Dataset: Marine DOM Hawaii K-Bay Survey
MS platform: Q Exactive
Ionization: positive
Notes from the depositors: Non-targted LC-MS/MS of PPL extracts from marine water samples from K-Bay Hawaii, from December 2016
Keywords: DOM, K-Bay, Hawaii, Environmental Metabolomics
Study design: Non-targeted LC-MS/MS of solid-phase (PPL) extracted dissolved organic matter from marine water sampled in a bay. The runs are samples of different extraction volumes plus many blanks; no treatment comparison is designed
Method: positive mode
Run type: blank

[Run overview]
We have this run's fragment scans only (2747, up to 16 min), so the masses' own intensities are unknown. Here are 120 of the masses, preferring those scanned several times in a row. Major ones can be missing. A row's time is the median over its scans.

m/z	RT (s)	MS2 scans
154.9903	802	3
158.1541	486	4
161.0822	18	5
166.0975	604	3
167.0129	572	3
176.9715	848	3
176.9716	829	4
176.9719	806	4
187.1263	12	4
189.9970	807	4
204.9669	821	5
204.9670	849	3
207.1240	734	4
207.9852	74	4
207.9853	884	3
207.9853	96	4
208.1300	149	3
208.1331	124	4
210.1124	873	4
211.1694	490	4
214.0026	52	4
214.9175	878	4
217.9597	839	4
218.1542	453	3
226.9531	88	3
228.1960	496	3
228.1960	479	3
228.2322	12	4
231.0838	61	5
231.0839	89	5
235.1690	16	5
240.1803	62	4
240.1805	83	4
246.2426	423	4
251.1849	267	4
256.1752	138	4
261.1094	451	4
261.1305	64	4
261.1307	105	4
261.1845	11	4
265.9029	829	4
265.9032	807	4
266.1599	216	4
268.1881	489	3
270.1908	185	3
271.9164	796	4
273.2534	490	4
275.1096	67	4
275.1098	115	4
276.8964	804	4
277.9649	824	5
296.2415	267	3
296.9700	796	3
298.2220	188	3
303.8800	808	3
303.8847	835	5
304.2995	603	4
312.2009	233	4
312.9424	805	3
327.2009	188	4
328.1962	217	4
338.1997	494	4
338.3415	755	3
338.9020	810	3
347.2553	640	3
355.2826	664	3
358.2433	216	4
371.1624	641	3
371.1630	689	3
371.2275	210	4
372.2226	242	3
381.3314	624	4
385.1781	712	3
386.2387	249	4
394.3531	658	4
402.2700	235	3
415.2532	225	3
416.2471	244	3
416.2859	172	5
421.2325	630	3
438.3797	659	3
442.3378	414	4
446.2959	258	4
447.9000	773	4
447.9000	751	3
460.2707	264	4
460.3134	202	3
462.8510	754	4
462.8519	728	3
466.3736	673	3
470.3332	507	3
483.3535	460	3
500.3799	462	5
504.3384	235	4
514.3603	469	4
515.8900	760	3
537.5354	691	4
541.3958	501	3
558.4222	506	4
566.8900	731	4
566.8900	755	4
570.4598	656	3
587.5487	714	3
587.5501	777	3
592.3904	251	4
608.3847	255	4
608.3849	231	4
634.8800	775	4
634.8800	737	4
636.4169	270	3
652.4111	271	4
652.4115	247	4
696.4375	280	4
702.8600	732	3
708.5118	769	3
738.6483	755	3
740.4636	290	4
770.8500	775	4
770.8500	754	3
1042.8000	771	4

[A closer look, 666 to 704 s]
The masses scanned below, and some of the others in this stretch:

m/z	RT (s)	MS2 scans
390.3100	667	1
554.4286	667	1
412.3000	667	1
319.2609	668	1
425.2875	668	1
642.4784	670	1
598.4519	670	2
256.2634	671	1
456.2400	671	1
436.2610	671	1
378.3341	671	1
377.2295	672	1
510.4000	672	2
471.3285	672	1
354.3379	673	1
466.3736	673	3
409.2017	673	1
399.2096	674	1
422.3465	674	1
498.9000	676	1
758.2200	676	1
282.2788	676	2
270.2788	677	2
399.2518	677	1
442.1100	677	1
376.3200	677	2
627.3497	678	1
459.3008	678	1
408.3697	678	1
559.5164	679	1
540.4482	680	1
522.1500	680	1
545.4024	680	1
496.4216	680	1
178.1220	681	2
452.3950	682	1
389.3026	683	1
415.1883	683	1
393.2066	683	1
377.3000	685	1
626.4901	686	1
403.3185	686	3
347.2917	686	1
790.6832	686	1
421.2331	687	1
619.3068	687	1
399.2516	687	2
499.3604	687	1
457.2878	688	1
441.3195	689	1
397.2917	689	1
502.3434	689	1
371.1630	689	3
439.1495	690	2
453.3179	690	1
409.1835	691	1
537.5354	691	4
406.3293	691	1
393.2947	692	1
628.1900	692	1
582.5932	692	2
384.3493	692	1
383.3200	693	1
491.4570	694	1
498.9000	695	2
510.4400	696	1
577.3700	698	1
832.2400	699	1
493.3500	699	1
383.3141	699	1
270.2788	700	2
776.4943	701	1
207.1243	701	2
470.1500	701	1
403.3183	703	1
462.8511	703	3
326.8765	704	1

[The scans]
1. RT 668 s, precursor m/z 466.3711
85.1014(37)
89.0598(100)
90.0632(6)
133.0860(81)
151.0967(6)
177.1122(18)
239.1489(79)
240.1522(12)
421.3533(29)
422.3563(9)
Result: Ion C24H52NO7+, likely [M+NH4]+ of C24H48O7; structure open. (p = 0.96). Class: Carboxylic acids and derivatives.
Annotated peaks: 85.1014 C6H13+; 151.0967 C6H15O4+; 239.1489 C10H23O6+; 421.3533 C23H49O6+ (CH3NO lost)

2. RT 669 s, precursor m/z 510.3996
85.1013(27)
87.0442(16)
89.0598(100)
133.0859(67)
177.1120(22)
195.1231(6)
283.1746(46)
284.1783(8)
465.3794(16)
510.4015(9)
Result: Ion C26H56NO8+, likely [M+NH4]+ of C26H52O8; structure open. (p = 0.74).
Annotated peaks: 85.1013 C6H13+; 87.0442 C4H7O2+; 89.0598 C4H9O2+; 133.0859 C6H13O3+; 177.1120 C8H17O4+; 195.1231 C8H19O5+; 283.1746 C12H27O7+; 465.3794 C25H53O7+ (CH3NO lost); 510.4015 precursor

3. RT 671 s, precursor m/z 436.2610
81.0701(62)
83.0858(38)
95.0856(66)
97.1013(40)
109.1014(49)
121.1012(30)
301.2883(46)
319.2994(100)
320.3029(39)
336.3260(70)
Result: By mass alone: 121.1012 C9H13+, 109.1014 C8H13+, 97.1013 C7H13+, 95.0856 C7H11+, 83.0858 C6H11+, 81.0701 C6H9+. Formula: undetermined. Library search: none.

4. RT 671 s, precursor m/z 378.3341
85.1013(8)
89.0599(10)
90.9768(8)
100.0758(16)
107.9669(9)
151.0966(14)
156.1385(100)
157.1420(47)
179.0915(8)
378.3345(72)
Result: Ion C22H45NNaO2+, likely [M+Na]+ of C22H45NO2; structure open. (p = 0.83). Class: Fatty Acyls. Another ion of the same compound would help confirm this.
Annotated peaks: 85.1013 C6H13+; 100.0758 C5H10NO+; 156.1385 C9H18NO+; 378.3345 precursor

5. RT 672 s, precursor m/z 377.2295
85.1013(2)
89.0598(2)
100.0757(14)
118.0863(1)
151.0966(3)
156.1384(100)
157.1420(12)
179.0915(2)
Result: By mass alone: 156.1384 C9H18NO+, 100.0757 C5H10NO+. Formula: undetermined. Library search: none.

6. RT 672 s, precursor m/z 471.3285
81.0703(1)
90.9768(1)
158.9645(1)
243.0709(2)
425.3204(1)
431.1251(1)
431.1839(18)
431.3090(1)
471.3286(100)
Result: Elutes with scan 1, and together they fit one molecule, C24H48O7, as [M+NH4]+ there and [M+Na]+ here. That would make the ion C24H48NaO7+.

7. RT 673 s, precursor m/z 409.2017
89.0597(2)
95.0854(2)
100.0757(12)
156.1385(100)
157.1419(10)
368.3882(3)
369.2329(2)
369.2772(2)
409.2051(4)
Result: Ion formula probably C18H37N2O2S3+. A better scan would help confirm this. (p = 0.70).
Annotated peaks: 100.0757 C5H10NO+; 156.1385 C9H18NO+; 409.2051 precursor
Ranked candidates for C18H36N2O2S3 [M+H]+: CCCCN(CCCC)C(=S)OSOC(=S)N(CCCC)CCCC (in silico), p=10%; other, p=90%

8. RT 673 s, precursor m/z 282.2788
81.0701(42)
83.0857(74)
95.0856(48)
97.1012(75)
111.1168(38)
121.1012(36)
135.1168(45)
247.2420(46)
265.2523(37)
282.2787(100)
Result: Ion formula C18H36NO+; adduct and structure open. (p = 1.00). Class: Fatty Acyls. Possibly formed in the source.
Annotated peaks: 81.0701 C6H9+; 83.0857 C6H11+ (C12H25NO lost); 95.0856 C7H11+ (C11H25NO lost); 97.1012 C7H13+ (C11H23NO lost); 111.1168 C8H15+ (C10H21NO lost); 121.1012 C9H13+; 135.1168 C10H15+; 247.2420 C18H31+ (H2O + NH3 lost); 265.2523 C18H33O+ (NH3 lost); 282.2787 precursor

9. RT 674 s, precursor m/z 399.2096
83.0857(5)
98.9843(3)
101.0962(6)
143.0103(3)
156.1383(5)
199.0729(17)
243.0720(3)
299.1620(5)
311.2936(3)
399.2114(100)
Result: By mass alone: 156.1383 C9H18NO+, 101.0962 C6H13O+, 83.0857 C6H11+. Formula: undetermined. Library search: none.

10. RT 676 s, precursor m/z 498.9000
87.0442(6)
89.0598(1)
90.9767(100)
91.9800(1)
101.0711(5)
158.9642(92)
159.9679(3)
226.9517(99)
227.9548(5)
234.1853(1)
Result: Likely salt cluster ion. (p = 0.96)

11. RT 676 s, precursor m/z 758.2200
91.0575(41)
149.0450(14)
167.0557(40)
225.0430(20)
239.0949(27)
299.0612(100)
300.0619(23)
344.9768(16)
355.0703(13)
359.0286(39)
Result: Likely siloxane background ion. (p = 0.95)

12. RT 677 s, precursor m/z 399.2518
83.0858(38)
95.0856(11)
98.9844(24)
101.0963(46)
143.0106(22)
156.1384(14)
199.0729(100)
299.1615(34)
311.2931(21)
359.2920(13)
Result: Best structure, with high confidence: Tri(butoxyethyl)phosphate, CCCCOCCOP(=O)(OCCOCCCC)OCCOCCCC (C18H39O7P, [M+H]+). (p = 0.91). Class: Organic phosphoric acids and derivatives.
Annotated peaks: 83.0858 C6H11+; 95.0856 C7H11+; 98.9844 H4O4P+; 101.0963 C6H13O+ (*CCOCCCC); 143.0106 C2H8O5P+; 199.0729 C6H16O5P+; 299.1615 C12H28O6P+ (*OP(=O)(OCCOCCCC)OCCOCCCC)
Ranked candidates for C18H39O7P [M+H]+: Tri(butoxyethyl)phosphate, CCCCOCCOP(=O)(OCCOCCCC)OCCOCCCC, p=91%; other, p=9%

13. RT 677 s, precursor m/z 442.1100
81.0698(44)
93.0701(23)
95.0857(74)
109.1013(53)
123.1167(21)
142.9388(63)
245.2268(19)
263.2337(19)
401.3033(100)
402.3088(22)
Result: By mass alone: 123.1167 C9H15+, 109.1013 C8H13+, 95.0857 C7H11+, 93.0701 C7H9+, 81.0698 C6H9+. Formula: undetermined. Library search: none.

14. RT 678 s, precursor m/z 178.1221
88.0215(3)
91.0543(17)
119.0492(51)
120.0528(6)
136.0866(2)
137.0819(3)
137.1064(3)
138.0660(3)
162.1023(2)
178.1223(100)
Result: Ion formula C11H16NO+; adduct and structure open. (p = 0.96).
Annotated peaks: 91.0543 C7H7+ (C4H9NO lost); 119.0492 C8H7O+ (C3H9N lost); 178.1223 precursor

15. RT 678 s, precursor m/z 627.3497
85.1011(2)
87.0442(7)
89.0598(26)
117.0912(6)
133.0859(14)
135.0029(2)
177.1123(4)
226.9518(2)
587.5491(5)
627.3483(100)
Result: By mass alone: 133.0859 C6H13O3+, 117.0912 C6H13O2+, 89.0598 C4H9O2+, 87.0442 C4H7O2+, 85.1011 C6H13+. Formula: undetermined. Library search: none.

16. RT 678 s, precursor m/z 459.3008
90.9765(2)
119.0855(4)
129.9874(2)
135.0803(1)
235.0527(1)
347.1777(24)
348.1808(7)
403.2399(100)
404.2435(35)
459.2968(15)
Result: Tentatively bis(2,4-ditert-butylphenyl) hydrogen phosphite, CC(C)(C)c1ccc(OP(O)Oc2ccc(C(C)(C)C)cc2C(C)(C)C)c(C(C)(C)C)c1 (C28H43O3P, [M+H]+). (p = 0.51). Class: Benzene and substituted derivatives.
Annotated peaks: 119.0855 C9H11+; 347.1777 C20H28O3P+ (C8H16 lost); 403.2399 C24H36O3P+ (C4H8 lost)
Ranked candidates for C28H43O3P [M+H]+: bis(2,4-ditert-butylphenyl) hydrogen phosphite, CC(C)(C)c1ccc(OP(O)Oc2ccc(C(C)(C)C)cc2C(C)(C)C)c(C(C)(C)C)c1, p=51%; bis(2,6-ditert-butylphenyl) hydrogen phosphite, CC(C)(C)c1cccc(C(C)(C)C)c1OP(O)Oc1c(C(C)(C)C)cccc1C(C)(C)C, p=3%; other, p=46%

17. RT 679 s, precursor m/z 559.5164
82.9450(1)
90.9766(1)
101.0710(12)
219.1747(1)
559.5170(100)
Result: [M+Na]+ of C34H68N2O2; a weak lead is N-[2-(hexadecanoylamino)ethyl]hexadecanamide, CCCCCCCCCCCCCCCC(=O)NCCNC(=O)CCCCCCCCCCCCCCC or something close to it. (p = 0.61). Class: Fatty Acyls. Another ion of the same compound would help confirm this.
Annotated peaks: 101.0710 C4H9N2O+; 219.1747 C15H23O+; 559.5170 precursor

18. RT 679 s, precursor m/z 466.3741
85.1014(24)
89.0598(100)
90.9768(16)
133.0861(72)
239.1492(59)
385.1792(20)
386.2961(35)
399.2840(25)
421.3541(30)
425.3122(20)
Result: Ion C24H52NO7+, likely [M+NH4]+ of C24H48O7; structure open. (p = 0.97).
Annotated peaks: 85.1014 C6H13+; 239.1492 C10H23O6+; 421.3541 C23H49O6+ (CH3NO lost)

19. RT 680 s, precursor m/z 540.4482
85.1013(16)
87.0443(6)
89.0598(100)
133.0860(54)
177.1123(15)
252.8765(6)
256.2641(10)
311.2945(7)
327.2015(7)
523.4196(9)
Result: [M+NH4]+ of C28H58O8; a weak lead is CCCCCCCCCCCCCCOCCOCCOCCOCCOCCOCCOCCO or something close to it. (p = 0.51). Class: Organooxygen compounds.
Annotated peaks: 85.1013 C6H13+; 87.0443 C4H7O2+; 256.2641 C16H34NO+; 327.2015 C14H31O8+; 523.4196 C28H59O8+ (NH3 lost)

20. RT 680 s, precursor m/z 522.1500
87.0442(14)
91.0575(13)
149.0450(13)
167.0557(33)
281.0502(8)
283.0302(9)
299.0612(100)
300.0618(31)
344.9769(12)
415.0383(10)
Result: Likely siloxane background ion. (p = 0.95)

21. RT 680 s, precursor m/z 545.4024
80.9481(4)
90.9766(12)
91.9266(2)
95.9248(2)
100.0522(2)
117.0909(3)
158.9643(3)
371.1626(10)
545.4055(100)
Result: Elutes with scan 19, and the two masses fit one molecule, C28H58O8, as [M+NH4]+ there and [M+Na]+ here. So this ion is probably C28H58NaO8+.

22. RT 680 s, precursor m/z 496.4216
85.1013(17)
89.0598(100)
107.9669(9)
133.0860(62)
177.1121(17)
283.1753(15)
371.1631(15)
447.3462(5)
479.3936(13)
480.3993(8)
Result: [M+NH4]+ of C26H54O7; a weak lead is 3,6,9,12,15,18-Hexaoxadotriacontan-1-ol, CCCCCCCCCCCCCCOCCOCCOCCOCCOCCOCCO or something close to it. (p = 0.58). Class: Organooxygen compounds.
Annotated peaks: 85.1013 C6H13+; 283.1753 C12H27O7+; 479.3936 C26H55O7+ (NH3 lost)

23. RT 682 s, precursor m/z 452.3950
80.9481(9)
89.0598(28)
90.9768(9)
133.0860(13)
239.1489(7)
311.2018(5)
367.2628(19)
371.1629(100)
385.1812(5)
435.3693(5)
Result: By mass alone: 133.0860 C6H13O3+, 89.0598 C4H9O2+. Formula: undetermined. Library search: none.

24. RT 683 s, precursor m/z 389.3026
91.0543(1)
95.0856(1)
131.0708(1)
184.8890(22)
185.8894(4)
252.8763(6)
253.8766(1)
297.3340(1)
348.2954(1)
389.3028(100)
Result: Ion formula probably C23H42NaO3+. Another ion of the same compound would help confirm this.

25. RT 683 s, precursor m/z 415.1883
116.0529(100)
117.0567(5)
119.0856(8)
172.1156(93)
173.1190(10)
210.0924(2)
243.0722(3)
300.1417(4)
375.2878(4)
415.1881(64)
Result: Ion C18H36N2NaOS3+, likely [M+Na]+ of C18H36N2OS3; structure open. Another ion of the same compound would help confirm this. (p = 0.70).
Annotated peaks: 116.0529 C5H10NS+; 119.0856 C9H11+; 172.1156 C9H18NS+; 300.1417 C13H27NNaOS2+ (C5H9NS lost); 415.1881 precursor

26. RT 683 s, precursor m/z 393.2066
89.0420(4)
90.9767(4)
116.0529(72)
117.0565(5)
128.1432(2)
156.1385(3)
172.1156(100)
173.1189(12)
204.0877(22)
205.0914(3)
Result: Appears at about the same time as scan 25, and the two masses fit one molecule, C18H36N2OS3, as [M+Na]+ there and [M+H]+ here. That would make the ion C18H37N2OS3+.
Annotated peaks: 116.0529 C5H10NS+; 172.1156 C9H18NS+; 204.0877 C9H18NS2+ (C9H19NOS lost)
Ranked candidates for C18H36N2OS3 [M+H]+: CCCCN(CCCC)C(=O)SSC(=S)N(CCCC)CCCC (in silico), p=10%; CCCCN(CCCC)C(=S)S(=O)C(=S)N(CCCC)CCCC (in silico), p=5%; other, p=85%

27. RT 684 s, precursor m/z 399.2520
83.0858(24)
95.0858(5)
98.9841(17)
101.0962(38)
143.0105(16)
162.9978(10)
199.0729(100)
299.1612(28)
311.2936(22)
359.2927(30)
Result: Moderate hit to Tri(butoxyethyl)phosphate, CCCCOCCOP(=O)(OCCOCCCC)OCCOCCCC; C18H39O7P as [M+H]+. The formula is firmer than the structure.
Annotated peaks: 83.0858 C6H11+; 98.9841 H4O4P+; 101.0962 C6H13O+; 143.0105 C2H8O5P+; 199.0729 C6H16O5P+; 299.1612 C12H28O6P+ (C6H12O lost)

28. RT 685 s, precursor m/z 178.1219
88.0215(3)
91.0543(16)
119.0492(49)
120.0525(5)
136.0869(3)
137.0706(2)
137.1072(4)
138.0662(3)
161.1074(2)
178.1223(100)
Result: Ion formula C11H16NO+; adduct and structure open. (p = 0.96).
Annotated peaks: 91.0543 C7H7+ (C4H9NO lost); 119.0492 C8H7O+ (C3H9N lost); 178.1223 precursor

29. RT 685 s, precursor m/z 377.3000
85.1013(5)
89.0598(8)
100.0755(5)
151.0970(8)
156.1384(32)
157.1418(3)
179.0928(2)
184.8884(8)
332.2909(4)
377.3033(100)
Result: By mass alone: 156.1384 C9H18NO+, 89.0598 C4H9O2+, 85.1013 C6H13+. Candidate ion formulas, none certain: C19H41N2O5+, score 0.48. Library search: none.

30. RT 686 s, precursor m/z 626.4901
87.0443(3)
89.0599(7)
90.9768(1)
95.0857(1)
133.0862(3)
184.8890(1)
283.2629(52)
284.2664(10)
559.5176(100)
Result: By mass alone: 89.0599 C4H9O2+. Candidate ion formulas, none certain: C36H69NO5P+, score 0.24. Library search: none.

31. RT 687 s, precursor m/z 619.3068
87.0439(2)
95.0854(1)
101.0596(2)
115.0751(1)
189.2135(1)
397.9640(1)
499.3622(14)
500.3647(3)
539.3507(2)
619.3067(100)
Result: Losses from the precursor: SO3 to 539.3507. By mass alone: 95.0854 C7H11+, 87.0439 C4H7O2+. Formula: undetermined. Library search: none.

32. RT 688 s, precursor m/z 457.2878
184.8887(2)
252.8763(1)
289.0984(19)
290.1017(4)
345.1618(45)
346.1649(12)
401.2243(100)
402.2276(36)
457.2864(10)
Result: Ion formula probably C28H42O3P+. (p = 0.71).
Annotated peaks: 289.0984 C16H18O3P+ (C12H24 lost); 345.1618 C20H26O3P+ (C8H16 lost); 401.2243 C24H34O3P+ (C4H8 lost); 457.2864 precursor
Ranked candidates for C28H41O3P [M+H]+: CC(C)(C)c1cc(C(C)(C)C)c2op(O)oc3c(C(C)(C)C)cc(C(C)(C)C)cc3c2c1, p=27%; other, p=73%

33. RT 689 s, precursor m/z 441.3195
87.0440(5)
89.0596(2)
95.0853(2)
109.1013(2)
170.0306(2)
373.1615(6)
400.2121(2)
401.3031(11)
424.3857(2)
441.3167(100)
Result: By mass alone: 109.1013 C8H13+, 95.0853 C7H11+, 89.0596 C4H9O2+, 87.0440 C4H7O2+. Formula: undetermined. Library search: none.

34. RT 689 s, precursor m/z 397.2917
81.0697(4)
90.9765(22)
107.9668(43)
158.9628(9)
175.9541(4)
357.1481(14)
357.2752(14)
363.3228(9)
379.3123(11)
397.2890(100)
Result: By mass alone: 81.0697 C6H9+. Formula: undetermined. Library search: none.

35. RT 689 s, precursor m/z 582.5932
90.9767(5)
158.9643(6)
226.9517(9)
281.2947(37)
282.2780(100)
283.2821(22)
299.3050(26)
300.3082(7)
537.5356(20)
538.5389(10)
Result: Likely N-[2-(hexadecanoylamino)ethyl]octadecanamide, CCCCCCCCCCCCCCCCCC(=O)NCCNC(=O)CCCCCCCCCCCCCCC or a close isomer (C36H72N2O2, [M+NH4]+). (p = 0.72).
Annotated peaks: 281.2947 C18H37N2+; 282.2780 C18H36NO+; 299.3050 C18H39N2O+; 537.5356 C34H69N2O2+ (C2H7N lost)

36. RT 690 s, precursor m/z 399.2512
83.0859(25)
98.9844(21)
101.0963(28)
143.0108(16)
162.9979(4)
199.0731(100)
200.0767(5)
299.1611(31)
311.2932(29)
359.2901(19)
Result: [M+H]+ of C18H39O7P. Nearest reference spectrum Tri(butoxyethyl)phosphate, CCCCOCCOP(=O)(OCCOCCCC)OCCOCCCC; the fit is partial, so an isomer is as likely.
Annotated peaks: 83.0859 C6H11+; 98.9844 H4O4P+; 101.0963 C6H13O+; 143.0108 C2H8O5P+; 199.0731 C6H16O5P+; 299.1611 C12H28O6P+ (C6H12O lost)

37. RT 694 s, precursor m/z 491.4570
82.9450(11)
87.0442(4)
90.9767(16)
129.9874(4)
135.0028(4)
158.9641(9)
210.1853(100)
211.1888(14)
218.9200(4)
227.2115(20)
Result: Candidate ion formulas, none certain: C31H59N2O2+, score 0.59. The first would be C31H58N2O2 as [M+H]+. If C31H59N2O2+: peaks explained: 227.2115 C13H27N2O+, 210.1853 C13H24NO+. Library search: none.

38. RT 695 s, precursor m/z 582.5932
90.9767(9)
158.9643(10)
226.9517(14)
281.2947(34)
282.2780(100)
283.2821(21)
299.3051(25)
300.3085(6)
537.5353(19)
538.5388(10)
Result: Likely N-[2-(hexadecanoylamino)ethyl]octadecanamide, CCCCCCCCCCCCCCCCCC(=O)NCCNC(=O)CCCCCCCCCCCCCCC or a close isomer (C36H72N2O2, [M+NH4]+). (p = 0.72).
Annotated peaks: 281.2947 C18H37N2+; 282.2780 C18H36NO+; 299.3051 C18H39N2O+; 537.5353 C34H69N2O2+ (C2H7N lost)

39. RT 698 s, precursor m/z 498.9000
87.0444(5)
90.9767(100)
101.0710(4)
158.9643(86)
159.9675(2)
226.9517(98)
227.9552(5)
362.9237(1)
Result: Likely salt cluster ion. (p = 0.96)

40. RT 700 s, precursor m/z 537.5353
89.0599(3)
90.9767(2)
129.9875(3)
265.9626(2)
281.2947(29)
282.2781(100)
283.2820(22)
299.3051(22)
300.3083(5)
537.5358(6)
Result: [M+H]+ of C34H68N2O2; a weak lead is N-[2-(hexadecanoylamino)ethyl]hexadecanamide, CCCCCCCCCCCCCCCC(=O)NCCNC(=O)CCCCCCCCCCCCCCC or something close to it. (p = 0.68).
Annotated peaks: 281.2947 C18H37N2+; 282.2781 C18H36NO+; 299.3051 C18H39N2O+; 537.5358 precursor

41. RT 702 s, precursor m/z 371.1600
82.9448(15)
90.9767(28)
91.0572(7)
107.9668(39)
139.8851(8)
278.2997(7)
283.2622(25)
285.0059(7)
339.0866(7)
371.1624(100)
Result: Ion formula probably C20H23N2O5+. A better scan would help confirm this.

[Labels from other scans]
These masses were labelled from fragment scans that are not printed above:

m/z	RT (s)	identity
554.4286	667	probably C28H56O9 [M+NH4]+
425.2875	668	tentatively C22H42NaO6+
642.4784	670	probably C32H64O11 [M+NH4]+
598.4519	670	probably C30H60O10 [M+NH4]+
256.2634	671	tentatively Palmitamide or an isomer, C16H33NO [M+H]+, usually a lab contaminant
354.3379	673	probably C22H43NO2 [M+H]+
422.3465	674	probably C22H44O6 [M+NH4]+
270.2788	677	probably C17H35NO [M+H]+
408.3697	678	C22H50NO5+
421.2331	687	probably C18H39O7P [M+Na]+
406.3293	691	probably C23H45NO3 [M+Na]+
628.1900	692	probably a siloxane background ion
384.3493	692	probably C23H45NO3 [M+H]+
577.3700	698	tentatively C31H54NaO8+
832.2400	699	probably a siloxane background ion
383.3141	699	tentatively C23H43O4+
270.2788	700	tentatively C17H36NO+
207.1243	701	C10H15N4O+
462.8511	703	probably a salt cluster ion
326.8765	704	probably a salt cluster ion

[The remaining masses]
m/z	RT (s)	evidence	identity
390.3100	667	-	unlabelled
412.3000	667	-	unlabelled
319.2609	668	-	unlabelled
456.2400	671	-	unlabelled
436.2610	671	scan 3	unlabelled
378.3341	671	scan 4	probably C22H45NO2 [M+Na]+
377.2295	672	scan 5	unlabelled
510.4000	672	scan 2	probably C26H52O8 [M+NH4]+
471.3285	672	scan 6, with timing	probably [M+Na]+ of the molecule that gives 466.3736 (C24H48O7)
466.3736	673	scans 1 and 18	probably C24H48O7 [M+NH4]+
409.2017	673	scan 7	tentatively C18H37N2O2S3+
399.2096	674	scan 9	unlabelled
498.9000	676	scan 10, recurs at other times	probably a salt cluster ion (perhaps background, or a peak's tail)
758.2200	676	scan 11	probably a siloxane background ion
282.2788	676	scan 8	C18H36NO+
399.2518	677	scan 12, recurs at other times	Tri(butoxyethyl)phosphate, C18H39O7P [M+H]+, usually a lab contaminant (perhaps background, or a peak's tail)
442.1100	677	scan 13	unlabelled
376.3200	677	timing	probably [M+Na]+ of the molecule that gives 354.3379 (C22H43NO2)
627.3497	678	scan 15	unlabelled
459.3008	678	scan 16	tentatively bis(2,4-ditert-butylphenyl) hydrogen phosphite, C28H43O3P [M+H]+, usually a lab contaminant
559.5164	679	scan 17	tentatively N-[2-(hexadecanoylamino)ethyl]hexadecanamide or an isomer, C34H68N2O2 [M+Na]+, usually a lab contaminant
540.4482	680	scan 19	tentatively CCCCCCCCCCCCCCOCCOCCOCCOCCOCCOCCOCCO or an isomer, C28H58O8 [M+NH4]+, usually a lab contaminant
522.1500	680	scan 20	probably a siloxane background ion
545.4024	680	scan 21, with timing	probably [M+Na]+ of the molecule that gives 540.4482 (tentatively CCCCCCCCCCCCCCOCCOCCOCCOCCOCCOCCOCCO or an isomer), usually a lab contaminant
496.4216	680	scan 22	tentatively 3,6,9,12,15,18-Hexaoxadotriacontan-1-ol or an isomer, C26H54O7 [M+NH4]+, usually a lab contaminant
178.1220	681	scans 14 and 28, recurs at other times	C11H16NO+ (perhaps background, or a peak's tail)
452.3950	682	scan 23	unlabelled
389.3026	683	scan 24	tentatively C23H42NaO3+
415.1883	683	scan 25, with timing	probably [M+Na]+ of the molecule that gives 393.2066 (C18H36N2OS3)
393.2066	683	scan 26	probably C18H36N2OS3 [M+H]+
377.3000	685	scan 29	unlabelled
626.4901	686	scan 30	unlabelled
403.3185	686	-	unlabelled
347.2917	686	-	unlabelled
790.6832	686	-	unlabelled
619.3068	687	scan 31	unlabelled
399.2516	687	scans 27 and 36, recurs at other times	tentatively Tri(butoxyethyl)phosphate or an isomer, C18H39O7P [M+H]+, usually a lab contaminant (perhaps background, or a peak's tail)
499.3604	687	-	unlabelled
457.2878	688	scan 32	tentatively C28H42O3P+
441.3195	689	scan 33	unlabelled
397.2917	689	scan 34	unlabelled
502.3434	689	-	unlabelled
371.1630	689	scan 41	tentatively C20H23N2O5+
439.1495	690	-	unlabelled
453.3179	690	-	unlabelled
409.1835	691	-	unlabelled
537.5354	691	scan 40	tentatively N-[2-(hexadecanoylamino)ethyl]hexadecanamide or an isomer, C34H68N2O2 [M+H]+, usually a lab contaminant
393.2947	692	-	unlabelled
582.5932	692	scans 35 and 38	likely N-[2-(hexadecanoylamino)ethyl]octadecanamide or an isomer, C36H72N2O2 [M+NH4]+, usually a lab contaminant
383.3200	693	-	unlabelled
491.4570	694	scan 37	unlabelled
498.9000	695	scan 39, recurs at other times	probably a salt cluster ion (perhaps background, or a peak's tail)
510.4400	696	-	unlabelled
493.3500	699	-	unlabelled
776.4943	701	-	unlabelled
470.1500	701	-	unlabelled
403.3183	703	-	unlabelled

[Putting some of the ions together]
- At 673 s, 2 masses probably come from one molecule, C22H43NO2: 354.3379 [M+H]+ and 376.3200 [M+Na]+.
- At 673 s, 2 masses probably come from one molecule, C24H48O7: 466.3736 [M+NH4]+ and 471.3285 [M+Na]+.
- At 680 s, 2 masses probably come from one molecule, tentatively CCCCCCCCCCCCCCOCCOCCOCCOCCOCCOCCOCCO or an isomer (C28H58O8), usually a lab contaminant: 540.4482 [M+NH4]+ and 545.4024 [M+Na]+.
- At 683 s, 2 masses probably come from one molecule, C18H36N2OS3: 393.2066 [M+H]+ and 415.1883 [M+Na]+.